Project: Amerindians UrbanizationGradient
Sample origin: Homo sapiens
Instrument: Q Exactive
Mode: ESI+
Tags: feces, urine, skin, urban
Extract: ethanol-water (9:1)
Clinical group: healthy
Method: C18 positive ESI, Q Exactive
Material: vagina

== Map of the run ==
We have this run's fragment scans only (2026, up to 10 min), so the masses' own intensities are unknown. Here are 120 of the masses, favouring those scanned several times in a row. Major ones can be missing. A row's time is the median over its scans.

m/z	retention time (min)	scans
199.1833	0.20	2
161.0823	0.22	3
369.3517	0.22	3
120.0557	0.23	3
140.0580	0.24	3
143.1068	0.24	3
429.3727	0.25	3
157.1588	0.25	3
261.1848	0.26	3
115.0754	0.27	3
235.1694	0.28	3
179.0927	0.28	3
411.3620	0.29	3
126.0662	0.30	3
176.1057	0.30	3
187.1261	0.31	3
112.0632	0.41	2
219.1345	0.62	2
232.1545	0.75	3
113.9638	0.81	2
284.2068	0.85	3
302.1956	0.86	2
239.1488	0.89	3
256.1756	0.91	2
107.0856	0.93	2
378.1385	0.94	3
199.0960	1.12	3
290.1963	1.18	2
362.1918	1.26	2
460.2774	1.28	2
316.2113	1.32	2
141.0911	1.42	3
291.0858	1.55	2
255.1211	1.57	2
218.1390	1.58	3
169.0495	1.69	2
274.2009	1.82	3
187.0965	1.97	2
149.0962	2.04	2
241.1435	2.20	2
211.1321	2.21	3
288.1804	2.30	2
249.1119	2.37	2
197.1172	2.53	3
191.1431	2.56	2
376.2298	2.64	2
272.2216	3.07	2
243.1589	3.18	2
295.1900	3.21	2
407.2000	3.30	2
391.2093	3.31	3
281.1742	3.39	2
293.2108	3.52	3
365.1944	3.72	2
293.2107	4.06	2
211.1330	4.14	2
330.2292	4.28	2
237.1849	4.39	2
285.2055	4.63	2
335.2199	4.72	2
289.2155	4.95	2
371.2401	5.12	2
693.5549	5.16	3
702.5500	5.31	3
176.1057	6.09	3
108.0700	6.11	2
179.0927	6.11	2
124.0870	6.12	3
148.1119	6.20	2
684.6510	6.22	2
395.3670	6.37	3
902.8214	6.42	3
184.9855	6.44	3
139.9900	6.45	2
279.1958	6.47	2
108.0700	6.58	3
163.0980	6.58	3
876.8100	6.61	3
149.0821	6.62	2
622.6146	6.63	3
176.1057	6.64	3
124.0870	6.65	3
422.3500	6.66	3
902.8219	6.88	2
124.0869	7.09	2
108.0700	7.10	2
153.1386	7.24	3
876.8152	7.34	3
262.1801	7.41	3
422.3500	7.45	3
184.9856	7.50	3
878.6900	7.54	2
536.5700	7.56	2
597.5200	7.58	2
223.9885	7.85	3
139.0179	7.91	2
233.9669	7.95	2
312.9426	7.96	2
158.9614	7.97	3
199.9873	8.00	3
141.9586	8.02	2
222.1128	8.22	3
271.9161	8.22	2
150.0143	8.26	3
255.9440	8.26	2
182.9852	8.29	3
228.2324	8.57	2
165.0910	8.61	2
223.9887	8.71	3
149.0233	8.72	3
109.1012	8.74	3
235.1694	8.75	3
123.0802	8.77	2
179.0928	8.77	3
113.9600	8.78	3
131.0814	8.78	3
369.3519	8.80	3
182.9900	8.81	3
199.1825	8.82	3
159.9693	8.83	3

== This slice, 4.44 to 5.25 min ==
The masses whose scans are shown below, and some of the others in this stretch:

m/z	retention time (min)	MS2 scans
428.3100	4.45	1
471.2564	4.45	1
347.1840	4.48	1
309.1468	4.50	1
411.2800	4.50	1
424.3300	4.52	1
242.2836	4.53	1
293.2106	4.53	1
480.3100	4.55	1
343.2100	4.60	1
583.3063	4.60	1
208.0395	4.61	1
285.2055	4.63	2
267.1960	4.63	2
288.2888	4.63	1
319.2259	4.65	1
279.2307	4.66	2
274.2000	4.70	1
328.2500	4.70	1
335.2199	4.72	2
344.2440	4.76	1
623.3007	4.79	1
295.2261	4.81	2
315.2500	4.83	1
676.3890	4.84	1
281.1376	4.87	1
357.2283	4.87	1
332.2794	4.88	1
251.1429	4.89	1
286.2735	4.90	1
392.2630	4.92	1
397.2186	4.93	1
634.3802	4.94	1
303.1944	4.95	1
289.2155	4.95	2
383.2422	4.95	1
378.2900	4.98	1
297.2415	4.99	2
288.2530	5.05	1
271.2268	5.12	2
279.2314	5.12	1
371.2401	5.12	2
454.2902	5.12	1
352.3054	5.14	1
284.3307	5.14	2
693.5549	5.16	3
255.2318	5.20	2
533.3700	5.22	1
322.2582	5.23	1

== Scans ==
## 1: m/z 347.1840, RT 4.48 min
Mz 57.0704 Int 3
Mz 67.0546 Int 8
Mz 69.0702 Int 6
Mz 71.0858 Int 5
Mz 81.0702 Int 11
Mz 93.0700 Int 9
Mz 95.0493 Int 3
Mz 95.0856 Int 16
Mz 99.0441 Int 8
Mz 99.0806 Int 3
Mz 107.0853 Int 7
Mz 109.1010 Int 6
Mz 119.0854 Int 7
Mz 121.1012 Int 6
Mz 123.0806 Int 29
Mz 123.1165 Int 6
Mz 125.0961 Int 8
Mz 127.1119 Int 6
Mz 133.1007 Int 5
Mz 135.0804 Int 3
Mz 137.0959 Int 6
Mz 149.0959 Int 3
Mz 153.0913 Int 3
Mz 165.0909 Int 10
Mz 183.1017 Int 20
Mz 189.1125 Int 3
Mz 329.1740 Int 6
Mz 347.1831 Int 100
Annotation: Tentative composition C18H28NaO5+.
Peaks:
347.1831 precursor
329.1740 C18H26NaO4+ (loss of H2O)
189.1125 C9H17O4+ (loss of C9H11NaO)
183.1017 C10H15O3+ (loss of C8H13NaO2)
165.0909 C10H13O2+ (loss of C8H15NaO3)
153.0913 C9H13O2+ (loss of C9H15NaO3)
149.0959 C10H13O+ (loss of C8H15NaO4)
137.0959 C9H13O+
135.0804 C9H11O+
127.1119 C8H15O+
123.1165 C9H15+
119.0854 C9H11+
109.1010 C8H13+
107.0853 C8H11+
99.0806 C6H11O+
99.0441 C5H7O2+
95.0856 C7H11+
95.0493 C6H7O+
93.0700 C7H9+
81.0702 C6H9+
71.0858 C5H11+
69.0702 C5H9+
67.0546 C5H7+
57.0704 C4H9+

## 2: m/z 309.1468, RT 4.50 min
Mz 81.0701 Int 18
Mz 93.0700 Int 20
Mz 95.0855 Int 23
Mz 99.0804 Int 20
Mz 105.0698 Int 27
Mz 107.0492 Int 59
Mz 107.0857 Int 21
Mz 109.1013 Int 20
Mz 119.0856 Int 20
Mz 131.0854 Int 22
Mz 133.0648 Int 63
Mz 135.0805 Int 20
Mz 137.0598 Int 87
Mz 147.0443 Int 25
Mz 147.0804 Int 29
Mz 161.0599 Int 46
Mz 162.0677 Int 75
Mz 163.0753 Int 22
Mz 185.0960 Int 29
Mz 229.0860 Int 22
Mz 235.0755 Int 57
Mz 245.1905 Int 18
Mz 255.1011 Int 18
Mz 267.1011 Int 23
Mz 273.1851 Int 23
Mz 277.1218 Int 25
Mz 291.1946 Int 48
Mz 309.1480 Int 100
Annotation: Tentative composition C20H21O3+.
Peaks:
309.1480 precursor
277.1218 C19H17O2+ (loss of CH4O)
267.1011 C17H15O3+ (loss of C3H6)
255.1011 C16H15O3+ (loss of C4H6)
235.0755 C16H11O2+ (loss of C4H10O)
229.0860 C14H13O3+ (loss of C6H8)
185.0960 C13H13O+ (loss of C7H8O2)
163.0753 C10H11O2+ (loss of C10H10O)
162.0677 C10H10O2+•
161.0599 C10H9O2+ (loss of C10H12O)
147.0804 C10H11O+ (loss of C10H10O2)
147.0443 C9H7O2+ (loss of C11H14O)
137.0598 C8H9O2+ (loss of C12H12O)
135.0805 C9H11O+ (loss of C11H10O2)
133.0648 C9H9O+ (loss of C11H12O2)
131.0854 C10H11+ (loss of C10H10O3)
119.0856 C9H11+ (loss of C11H10O3)
109.1013 C8H13+
107.0857 C8H11+
107.0492 C7H7O+
105.0698 C8H9+
99.0804 C6H11O+
95.0855 C7H11+
93.0700 C7H9+
81.0701 C6H9+

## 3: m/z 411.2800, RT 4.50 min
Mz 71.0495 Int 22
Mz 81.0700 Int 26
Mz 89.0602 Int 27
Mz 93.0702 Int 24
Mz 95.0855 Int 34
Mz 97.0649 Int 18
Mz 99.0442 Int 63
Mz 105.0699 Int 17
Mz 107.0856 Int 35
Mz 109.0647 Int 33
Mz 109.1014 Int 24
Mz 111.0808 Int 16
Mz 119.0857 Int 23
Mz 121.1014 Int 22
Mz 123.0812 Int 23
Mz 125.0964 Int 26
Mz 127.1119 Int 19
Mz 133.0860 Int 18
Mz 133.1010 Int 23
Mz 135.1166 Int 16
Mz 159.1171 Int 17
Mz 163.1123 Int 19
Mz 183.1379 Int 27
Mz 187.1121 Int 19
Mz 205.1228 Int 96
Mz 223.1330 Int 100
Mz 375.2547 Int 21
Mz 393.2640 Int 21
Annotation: By mass alone: 159.1171 C12H15+, 135.1166 C10H15+, 119.0857 C9H11+, 109.1014 C8H13+, 107.0856 C8H11+, 105.0699 C8H9+, 95.0855 C7H11+, 93.0702 C7H9+, 89.0602 C4H9O2+, 81.0700 C6H9+. Commonly read as 89.0602 (polyethylene glycol unit), though other structures fit. No confident formula. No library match.

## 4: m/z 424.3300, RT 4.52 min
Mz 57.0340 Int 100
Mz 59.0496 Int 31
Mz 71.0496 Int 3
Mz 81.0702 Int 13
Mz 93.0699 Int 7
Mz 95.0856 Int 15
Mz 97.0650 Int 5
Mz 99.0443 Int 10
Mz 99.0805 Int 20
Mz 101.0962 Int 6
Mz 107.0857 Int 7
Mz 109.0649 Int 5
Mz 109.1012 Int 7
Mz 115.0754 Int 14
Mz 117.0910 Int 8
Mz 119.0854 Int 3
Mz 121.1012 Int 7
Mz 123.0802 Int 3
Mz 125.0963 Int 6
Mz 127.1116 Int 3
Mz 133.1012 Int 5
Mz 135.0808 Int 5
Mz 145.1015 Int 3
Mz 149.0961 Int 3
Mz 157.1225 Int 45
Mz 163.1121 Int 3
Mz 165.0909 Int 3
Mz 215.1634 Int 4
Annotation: C21H46NO7+; most likely C21H42O7 as [M+NH4]+. No structure assigned.
Peaks:
215.1634 C12H23O3+
157.1225 C9H17O2+
135.0808 C9H11O+
117.0910 C6H13O2+
115.0754 C6H11O2+
109.1012 C8H13+
109.0649 C7H9O+
107.0857 C8H11+
101.0962 C6H13O+
99.0805 C6H11O+
99.0443 C5H7O2+
97.0650 C6H9O+
95.0856 C7H11+
93.0699 C7H9+
81.0702 C6H9+
59.0496 C3H7O+
57.0340 C3H5O+
Ranked candidates for C21H42O7 [M+NH4]+:
C=CCOCC(C)OCC(C)OCC(C)OCC(C)OCC(C)OCC(C)O: 43%
1,5,9,13,17,21,25-heptaoxacyclooctacosane, C1COCCCOCCCOCCCOCCCOCCCOCCCOC1: 8%
other: 49%

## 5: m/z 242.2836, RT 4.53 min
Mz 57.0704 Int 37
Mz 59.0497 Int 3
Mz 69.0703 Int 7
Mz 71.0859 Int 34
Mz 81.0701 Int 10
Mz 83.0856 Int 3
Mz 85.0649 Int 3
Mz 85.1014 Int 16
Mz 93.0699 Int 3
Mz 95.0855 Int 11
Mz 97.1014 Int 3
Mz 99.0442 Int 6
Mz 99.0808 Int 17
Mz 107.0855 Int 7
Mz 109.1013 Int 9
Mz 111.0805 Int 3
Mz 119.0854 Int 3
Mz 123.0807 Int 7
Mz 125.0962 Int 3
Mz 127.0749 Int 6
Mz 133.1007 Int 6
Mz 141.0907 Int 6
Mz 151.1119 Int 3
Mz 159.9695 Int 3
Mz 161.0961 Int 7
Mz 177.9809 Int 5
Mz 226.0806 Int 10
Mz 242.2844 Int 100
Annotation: Tentative composition C16H36N+.

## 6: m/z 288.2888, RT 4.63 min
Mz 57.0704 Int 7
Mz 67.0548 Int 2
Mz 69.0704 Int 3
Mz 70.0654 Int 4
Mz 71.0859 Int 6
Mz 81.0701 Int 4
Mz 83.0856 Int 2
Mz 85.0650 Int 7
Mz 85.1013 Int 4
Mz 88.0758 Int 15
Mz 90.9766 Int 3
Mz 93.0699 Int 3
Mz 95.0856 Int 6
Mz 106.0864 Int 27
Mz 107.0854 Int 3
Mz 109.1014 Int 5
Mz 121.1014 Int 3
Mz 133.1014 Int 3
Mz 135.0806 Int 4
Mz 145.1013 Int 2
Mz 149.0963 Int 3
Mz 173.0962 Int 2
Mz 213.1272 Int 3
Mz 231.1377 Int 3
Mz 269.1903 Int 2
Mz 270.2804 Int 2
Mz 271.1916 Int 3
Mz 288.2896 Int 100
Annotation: Tentative composition C17H38NO2+.
Peaks:
288.2896 precursor
270.2804 C17H36NO+ (loss of H2O)
109.1014 C8H13+
107.0854 C8H11+
106.0864 C4H12NO2+ (loss of C13H26)
95.0856 C7H11+
93.0699 C7H9+
88.0758 C4H10NO+
85.1013 C6H13+
85.0650 C5H9O+
83.0856 C6H11+
81.0701 C6H9+
71.0859 C5H11+
70.0654 C4H8N+
69.0704 C5H9+
67.0548 C5H7+
57.0704 C4H9+

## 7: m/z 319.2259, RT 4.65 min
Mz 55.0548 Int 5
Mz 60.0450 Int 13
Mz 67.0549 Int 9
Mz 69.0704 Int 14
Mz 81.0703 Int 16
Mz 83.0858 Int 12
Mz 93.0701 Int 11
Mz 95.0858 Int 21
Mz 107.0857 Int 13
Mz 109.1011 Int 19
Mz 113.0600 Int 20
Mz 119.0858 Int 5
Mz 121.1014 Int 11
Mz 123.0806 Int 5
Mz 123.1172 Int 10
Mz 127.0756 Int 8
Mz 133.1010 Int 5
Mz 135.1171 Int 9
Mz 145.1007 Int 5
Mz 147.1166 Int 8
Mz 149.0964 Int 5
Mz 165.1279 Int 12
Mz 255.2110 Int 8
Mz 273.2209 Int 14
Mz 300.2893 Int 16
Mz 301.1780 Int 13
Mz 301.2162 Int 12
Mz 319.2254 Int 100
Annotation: Tentative composition C20H31O3+.
Peaks:
319.2254 precursor
301.2162 C20H29O2+ (loss of H2O)
273.2209 C19H29O+ (loss of CH2O2)
255.2110 C19H27+ (loss of CH2O2 + H2O)
165.1279 C11H17O+ (loss of C9H14O2)
149.0964 C10H13O+ (loss of C10H18O2)
147.1166 C11H15+ (loss of C9H16O3)
145.1007 C11H13+ (loss of C9H18O3)
135.1171 C10H15+ (loss of C10H16O3)
127.0756 C7H11O2+ (loss of C13H20O)
123.1172 C9H15+ (loss of C11H16O3)
119.0858 C9H11+
113.0600 C6H9O2+
109.1011 C8H13+
107.0857 C8H11+
95.0858 C7H11+
93.0701 C7H9+
83.0858 C6H11+
81.0703 C6H9+
69.0704 C5H9+
67.0549 C5H7+
55.0548 C4H7+

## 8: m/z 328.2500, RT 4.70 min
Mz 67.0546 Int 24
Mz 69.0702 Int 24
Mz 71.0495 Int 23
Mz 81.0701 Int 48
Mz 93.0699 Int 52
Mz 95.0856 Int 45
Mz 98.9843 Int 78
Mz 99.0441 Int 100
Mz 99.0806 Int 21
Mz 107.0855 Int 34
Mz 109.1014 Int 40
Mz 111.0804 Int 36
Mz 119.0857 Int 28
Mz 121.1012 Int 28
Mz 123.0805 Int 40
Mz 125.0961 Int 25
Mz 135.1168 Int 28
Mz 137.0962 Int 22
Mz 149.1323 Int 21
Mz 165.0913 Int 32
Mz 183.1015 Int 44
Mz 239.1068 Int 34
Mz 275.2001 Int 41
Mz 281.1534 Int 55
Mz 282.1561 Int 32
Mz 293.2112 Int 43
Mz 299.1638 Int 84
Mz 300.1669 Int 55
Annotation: Tentative composition C18H34NO4+.
Peaks:
293.2112 C18H29O3+ (loss of H2O + NH3)
275.2001 C18H27O2+ (loss of 2 H2O + NH3)
183.1015 C10H15O3+ (loss of C8H19NO)
165.0913 C10H13O2+
149.1323 C11H17+ (loss of C7H17NO4)
137.0962 C9H13O+ (loss of C9H21NO3)
135.1168 C10H15+ (loss of C8H19NO4)
119.0857 C9H11+
111.0804 C7H11O+
109.1014 C8H13+
107.0855 C8H11+
99.0806 C6H11O+
99.0441 C5H7O2+
95.0856 C7H11+
93.0699 C7H9+
81.0701 C6H9+
71.0495 C4H7O+
69.0702 C5H9+
67.0546 C5H7+

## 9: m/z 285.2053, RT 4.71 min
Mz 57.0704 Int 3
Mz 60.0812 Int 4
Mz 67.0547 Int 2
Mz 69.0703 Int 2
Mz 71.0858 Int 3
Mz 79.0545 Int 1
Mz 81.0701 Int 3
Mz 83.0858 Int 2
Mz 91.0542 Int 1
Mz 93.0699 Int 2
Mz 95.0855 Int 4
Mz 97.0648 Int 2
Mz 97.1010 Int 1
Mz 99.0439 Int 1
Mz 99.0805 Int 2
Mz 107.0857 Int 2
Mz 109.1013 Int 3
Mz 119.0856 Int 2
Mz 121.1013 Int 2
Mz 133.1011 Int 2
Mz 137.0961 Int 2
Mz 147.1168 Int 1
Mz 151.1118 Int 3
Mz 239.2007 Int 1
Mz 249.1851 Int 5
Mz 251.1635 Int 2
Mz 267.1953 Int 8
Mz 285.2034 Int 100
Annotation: C14H30NaO4+; most likely C14H30O4 as [M+Na]+. No structure assigned. Likely class: Organooxygen compounds. This ion alone may not settle the call.
Peaks:
285.2034 precursor
267.1953 C14H28NaO3+ (loss of H2O)
151.1118 C10H15O+
147.1168 C11H15+
137.0961 C9H13O+
119.0856 C9H11+
109.1013 C8H13+
107.0857 C8H11+
99.0805 C6H11O+
99.0439 C5H7O2+
97.1010 C7H13+
97.0648 C6H9O+
95.0855 C7H11+
93.0699 C7H9+
91.0542 C7H7+
83.0858 C6H11+
81.0701 C6H9+
79.0545 C6H7+
71.0858 C5H11+
69.0703 C5H9+
67.0547 C5H7+
57.0704 C4H9+

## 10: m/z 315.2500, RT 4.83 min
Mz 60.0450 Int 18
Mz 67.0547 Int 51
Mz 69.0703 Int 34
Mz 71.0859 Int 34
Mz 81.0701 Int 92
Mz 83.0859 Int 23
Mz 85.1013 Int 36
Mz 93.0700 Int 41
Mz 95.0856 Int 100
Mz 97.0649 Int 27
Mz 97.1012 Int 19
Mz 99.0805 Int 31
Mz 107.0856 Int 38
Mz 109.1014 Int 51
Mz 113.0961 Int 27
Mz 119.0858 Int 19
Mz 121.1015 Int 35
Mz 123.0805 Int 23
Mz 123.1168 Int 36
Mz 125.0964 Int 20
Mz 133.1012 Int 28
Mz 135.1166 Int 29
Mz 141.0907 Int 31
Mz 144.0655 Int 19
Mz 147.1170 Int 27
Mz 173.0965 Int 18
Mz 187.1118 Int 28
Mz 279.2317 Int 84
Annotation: C18H35O4+; most likely C18H34O4 as [M+H]+. No structure assigned. Likely class: Fatty Acyls.
Peaks:
279.2317 C18H31O2+ (loss of 2 H2O)
147.1170 C11H15+
141.0907 C8H13O2+ (loss of C10H22O2)
135.1166 C10H15+
123.1168 C9H15+ (loss of C9H20O4)
119.0858 C9H11+
113.0961 C7H13O+
109.1014 C8H13+
107.0856 C8H11+
99.0805 C6H11O+
97.1012 C7H13+
97.0649 C6H9O+
95.0856 C7H11+
93.0700 C7H9+
85.1013 C6H13+
83.0859 C6H11+
81.0701 C6H9+
71.0859 C5H11+
69.0703 C5H9+
67.0547 C5H7+

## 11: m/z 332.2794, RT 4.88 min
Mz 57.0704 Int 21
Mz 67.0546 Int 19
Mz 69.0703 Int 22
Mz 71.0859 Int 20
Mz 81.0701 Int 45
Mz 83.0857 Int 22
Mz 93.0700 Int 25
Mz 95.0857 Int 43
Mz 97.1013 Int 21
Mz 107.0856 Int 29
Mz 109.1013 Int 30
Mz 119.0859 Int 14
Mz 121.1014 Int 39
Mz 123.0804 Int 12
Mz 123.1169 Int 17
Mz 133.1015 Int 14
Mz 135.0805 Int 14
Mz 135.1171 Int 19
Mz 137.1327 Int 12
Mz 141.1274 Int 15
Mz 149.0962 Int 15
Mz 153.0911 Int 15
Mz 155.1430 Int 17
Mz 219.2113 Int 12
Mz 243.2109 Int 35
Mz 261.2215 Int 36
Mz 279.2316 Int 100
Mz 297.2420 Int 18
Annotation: C18H38NO4+; most likely C18H34O4 as [M+NH4]+. No structure assigned.
Peaks:
297.2420 C18H33O3+ (loss of H2O + NH3)
279.2316 C18H31O2+ (loss of 2 H2O + NH3)
261.2215 C18H29O+
243.2109 C18H27+
219.2113 C16H27+
155.1430 C10H19O+ (loss of C8H19NO3)
153.0911 C9H13O2+
149.0962 C10H13O+
141.1274 C9H17O+ (loss of C9H21NO3)
137.1327 C10H17+
135.1171 C10H15+
135.0805 C9H11O+
123.1169 C9H15+
119.0859 C9H11+
109.1013 C8H13+
107.0856 C8H11+
97.1013 C7H13+
95.0857 C7H11+
93.0700 C7H9+
83.0857 C6H11+
81.0701 C6H9+
71.0859 C5H11+
69.0703 C5H9+
67.0546 C5H7+
57.0704 C4H9+

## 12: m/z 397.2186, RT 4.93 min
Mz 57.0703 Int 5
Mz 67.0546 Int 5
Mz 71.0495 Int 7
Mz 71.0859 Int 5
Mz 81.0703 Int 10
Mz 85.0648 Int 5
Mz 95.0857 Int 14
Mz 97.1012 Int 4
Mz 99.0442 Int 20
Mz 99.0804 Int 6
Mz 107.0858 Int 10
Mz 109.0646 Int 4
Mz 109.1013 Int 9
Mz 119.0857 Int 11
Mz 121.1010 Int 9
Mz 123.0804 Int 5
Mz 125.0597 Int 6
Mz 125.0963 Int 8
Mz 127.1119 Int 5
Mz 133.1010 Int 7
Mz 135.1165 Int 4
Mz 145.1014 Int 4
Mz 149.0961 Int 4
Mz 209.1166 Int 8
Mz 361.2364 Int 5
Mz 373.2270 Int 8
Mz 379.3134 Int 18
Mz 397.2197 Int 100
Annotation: By mass alone: 145.1014 C11H13+, 135.1165 C10H15+, 119.0857 C9H11+, 109.1013 C8H13+, 107.0858 C8H11+, 97.1012 C7H13+, 95.0857 C7H11+, 81.0703 C6H9+, 71.0859 C5H11+, 67.0546 C5H7+, 57.0703 C4H9+. No confident formula. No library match.

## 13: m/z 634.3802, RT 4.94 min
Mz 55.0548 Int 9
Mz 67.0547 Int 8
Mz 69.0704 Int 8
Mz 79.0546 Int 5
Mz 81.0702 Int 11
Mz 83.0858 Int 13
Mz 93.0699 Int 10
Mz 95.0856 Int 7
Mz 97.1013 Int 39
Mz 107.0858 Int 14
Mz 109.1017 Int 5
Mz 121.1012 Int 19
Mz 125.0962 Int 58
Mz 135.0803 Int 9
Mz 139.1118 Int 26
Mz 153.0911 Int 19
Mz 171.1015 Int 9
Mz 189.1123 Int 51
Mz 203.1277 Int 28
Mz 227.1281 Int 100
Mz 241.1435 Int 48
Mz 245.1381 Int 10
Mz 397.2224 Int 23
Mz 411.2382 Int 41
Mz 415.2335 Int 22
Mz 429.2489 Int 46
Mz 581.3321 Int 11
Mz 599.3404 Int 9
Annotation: Tentative composition C31H56NO12+.
Peaks:
599.3404 C31H51O11+ (loss of H2O + NH3)
581.3321 C31H49O10+ (loss of 2 H2O + NH3)
429.2489 C22H37O8+
415.2335 C21H35O8+
411.2382 C22H35O7+
397.2224 C21H33O7+
245.1381 C12H21O5+
241.1435 C13H21O4+
227.1281 C12H19O4+
203.1277 C10H19O4+
189.1123 C9H17O4+
171.1015 C9H15O3+
153.0911 C9H13O2+
139.1118 C9H15O+
135.0803 C9H11O+
109.1017 C8H13+
107.0858 C8H11+
97.1013 C7H13+
95.0856 C7H11+
93.0699 C7H9+
83.0858 C6H11+
81.0702 C6H9+
79.0546 C6H7+
69.0704 C5H9+
67.0547 C5H7+
55.0548 C4H7+

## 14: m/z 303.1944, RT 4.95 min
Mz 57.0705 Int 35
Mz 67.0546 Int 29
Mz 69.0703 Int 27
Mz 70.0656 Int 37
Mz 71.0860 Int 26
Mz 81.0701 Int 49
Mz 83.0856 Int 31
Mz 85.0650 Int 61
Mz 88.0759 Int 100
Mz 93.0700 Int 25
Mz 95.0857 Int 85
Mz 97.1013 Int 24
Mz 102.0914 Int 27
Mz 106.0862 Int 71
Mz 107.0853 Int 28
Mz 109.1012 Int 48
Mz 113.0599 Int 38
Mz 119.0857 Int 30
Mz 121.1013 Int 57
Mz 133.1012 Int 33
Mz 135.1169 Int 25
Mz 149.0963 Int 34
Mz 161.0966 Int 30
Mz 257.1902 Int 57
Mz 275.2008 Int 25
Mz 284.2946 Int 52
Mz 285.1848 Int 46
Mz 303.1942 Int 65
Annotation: Losses from the precursor: H2O to 285.1848, CO to 275.2008, CH2O2 to 257.1902. By mass alone: 135.1169 C10H15+, 119.0857 C9H11+, 109.1012 C8H13+, 107.0853 C8H11+, 97.1013 C7H13+, 95.0857 C7H11+, 93.0700 C7H9+, 88.0759 C4H10NO+, 83.0856 C6H11+, 81.0701 C6H9+, 71.0860 C5H11+, 70.0656 C4H8N+, 69.0703 C5H9+, 67.0546 C5H7+, 57.0705 C4H9+. Commonly read as 70.0656 (proline immonium), though other structures fit. No confident formula. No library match.

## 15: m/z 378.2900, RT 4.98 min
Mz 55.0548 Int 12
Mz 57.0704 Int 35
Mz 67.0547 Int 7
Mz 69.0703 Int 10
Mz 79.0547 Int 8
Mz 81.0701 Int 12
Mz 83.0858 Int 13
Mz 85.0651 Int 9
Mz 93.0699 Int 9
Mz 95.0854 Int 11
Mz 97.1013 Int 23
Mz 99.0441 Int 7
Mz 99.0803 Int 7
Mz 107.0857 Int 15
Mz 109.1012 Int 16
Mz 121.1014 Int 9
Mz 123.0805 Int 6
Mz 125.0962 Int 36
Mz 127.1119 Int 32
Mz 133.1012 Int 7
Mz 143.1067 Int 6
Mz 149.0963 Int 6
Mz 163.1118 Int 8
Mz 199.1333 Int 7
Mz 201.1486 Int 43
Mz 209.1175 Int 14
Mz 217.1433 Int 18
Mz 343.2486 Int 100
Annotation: By mass alone: 109.1012 C8H13+, 107.0857 C8H11+, 97.1013 C7H13+, 95.0854 C7H11+, 93.0699 C7H9+, 83.0858 C6H11+, 81.0701 C6H9+, 79.0547 C6H7+, 69.0703 C5H9+, 67.0547 C5H7+, 57.0704 C4H9+, 55.0548 C4H7+. No confident formula. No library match.

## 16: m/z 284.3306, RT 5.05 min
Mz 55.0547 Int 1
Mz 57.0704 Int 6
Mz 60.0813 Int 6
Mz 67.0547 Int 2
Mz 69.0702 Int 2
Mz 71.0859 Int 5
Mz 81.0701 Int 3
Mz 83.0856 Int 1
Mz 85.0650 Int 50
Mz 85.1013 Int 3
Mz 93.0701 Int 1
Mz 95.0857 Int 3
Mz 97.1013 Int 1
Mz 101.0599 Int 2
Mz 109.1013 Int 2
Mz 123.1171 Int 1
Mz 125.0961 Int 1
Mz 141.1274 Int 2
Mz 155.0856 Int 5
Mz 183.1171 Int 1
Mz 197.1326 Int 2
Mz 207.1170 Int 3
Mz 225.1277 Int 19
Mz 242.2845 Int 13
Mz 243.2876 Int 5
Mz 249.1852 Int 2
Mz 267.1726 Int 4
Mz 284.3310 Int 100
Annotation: Tentative composition C19H42N+.

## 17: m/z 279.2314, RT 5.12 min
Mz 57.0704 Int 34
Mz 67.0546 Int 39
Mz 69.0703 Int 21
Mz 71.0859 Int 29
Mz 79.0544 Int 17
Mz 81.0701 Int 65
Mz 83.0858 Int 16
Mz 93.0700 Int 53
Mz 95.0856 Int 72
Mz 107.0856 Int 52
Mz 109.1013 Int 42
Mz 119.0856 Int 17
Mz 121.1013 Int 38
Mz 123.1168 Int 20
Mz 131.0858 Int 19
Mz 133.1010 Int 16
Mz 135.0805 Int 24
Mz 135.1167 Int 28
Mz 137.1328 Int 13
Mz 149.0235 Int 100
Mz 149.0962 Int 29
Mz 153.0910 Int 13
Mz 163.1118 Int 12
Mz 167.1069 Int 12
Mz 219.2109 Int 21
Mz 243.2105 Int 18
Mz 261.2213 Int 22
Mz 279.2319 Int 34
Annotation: Ion formula C18H31O2+; adduct and structure open. Likely class: Fatty Acyls.
Peaks:
279.2319 precursor
261.2213 C18H29O+ (loss of H2O)
243.2105 C18H27+ (loss of 2 H2O)
219.2109 C16H27+ (loss of C2H4O2)
167.1069 C10H15O2+ (loss of C8H16)
163.1118 C11H15O+ (loss of C7H16O)
153.0910 C9H13O2+ (loss of C9H18)
149.0962 C10H13O+ (loss of C8H18O)
137.1328 C10H17+ (loss of C8H14O2)
135.1167 C10H15+ (loss of C8H16O2)
135.0805 C9H11O+ (loss of C9H20O)
131.0858 C10H11+
123.1168 C9H15+ (loss of C9H16O2)
119.0856 C9H11+ (loss of C9H20O2)
109.1013 C8H13+ (loss of C10H18O2)
107.0856 C8H11+ (loss of C10H20O2)
95.0856 C7H11+ (loss of C11H20O2)
93.0700 C7H9+ (loss of C11H22O2)
83.0858 C6H11+ (loss of C12H20O2)
81.0701 C6H9+ (loss of C12H22O2)
79.0544 C6H7+
71.0859 C5H11+
69.0703 C5H9+
67.0546 C5H7+
57.0704 C4H9+

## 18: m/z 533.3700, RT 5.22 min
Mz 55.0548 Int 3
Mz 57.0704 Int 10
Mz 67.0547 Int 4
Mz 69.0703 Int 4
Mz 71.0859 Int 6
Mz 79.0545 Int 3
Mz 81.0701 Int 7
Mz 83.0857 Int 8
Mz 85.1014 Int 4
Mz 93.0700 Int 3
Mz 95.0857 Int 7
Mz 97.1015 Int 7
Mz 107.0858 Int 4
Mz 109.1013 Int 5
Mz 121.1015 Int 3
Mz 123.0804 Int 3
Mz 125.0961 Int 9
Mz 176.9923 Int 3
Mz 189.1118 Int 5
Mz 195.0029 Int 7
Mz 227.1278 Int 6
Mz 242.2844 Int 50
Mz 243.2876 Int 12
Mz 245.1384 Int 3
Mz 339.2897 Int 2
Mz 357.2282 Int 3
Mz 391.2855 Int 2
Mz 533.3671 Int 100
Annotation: Tentative composition C26H54NaO9+. This ion alone may not settle the call.

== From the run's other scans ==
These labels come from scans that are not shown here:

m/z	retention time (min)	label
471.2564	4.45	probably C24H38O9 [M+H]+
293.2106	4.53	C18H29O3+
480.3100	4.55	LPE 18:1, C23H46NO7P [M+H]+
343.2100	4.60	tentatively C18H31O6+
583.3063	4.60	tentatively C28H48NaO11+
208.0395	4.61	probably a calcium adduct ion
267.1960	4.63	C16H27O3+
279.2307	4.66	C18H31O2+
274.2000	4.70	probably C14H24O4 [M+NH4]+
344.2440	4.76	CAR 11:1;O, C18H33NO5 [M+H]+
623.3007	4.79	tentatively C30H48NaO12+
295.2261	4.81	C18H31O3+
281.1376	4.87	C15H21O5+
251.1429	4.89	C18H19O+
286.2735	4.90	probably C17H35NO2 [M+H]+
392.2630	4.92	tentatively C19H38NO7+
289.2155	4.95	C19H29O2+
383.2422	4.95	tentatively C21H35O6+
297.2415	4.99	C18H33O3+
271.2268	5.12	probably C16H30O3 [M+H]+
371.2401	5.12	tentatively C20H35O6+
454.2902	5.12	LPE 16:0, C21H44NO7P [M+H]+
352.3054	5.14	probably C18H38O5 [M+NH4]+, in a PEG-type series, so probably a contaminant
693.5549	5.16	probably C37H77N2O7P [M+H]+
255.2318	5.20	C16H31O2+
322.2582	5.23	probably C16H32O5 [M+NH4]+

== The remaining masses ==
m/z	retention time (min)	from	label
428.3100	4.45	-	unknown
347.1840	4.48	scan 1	tentatively C18H28NaO5+
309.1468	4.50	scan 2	tentatively C20H21O3+
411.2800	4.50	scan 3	unknown
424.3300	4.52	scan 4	probably C21H42O7 [M+NH4]+
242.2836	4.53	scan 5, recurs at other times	tentatively C16H36N+ (perhaps background, or a peak's tail)
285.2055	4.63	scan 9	probably C14H30O4 [M+Na]+
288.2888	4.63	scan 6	tentatively C17H38NO2+
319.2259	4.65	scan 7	tentatively C20H31O3+
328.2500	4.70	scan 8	tentatively C18H34NO4+
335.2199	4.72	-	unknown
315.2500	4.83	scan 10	probably C18H34O4 [M+H]+
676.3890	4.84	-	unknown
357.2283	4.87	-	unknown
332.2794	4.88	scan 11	probably C18H34O4 [M+NH4]+
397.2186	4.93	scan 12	unknown
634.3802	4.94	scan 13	tentatively C31H56NO12+
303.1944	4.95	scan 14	unknown
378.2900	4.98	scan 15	unknown
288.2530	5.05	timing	probably [M+NH4]+ of the molecule that gives 271.2268 (C16H30O3)
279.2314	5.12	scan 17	C18H31O2+
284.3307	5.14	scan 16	tentatively C19H42N+
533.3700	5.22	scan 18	tentatively C26H54NaO9+

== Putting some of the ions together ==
- At 5.12 min, 2 masses probably come from one molecule, C16H30O3: 271.2268 [M+H]+ and 288.2530 [M+NH4]+.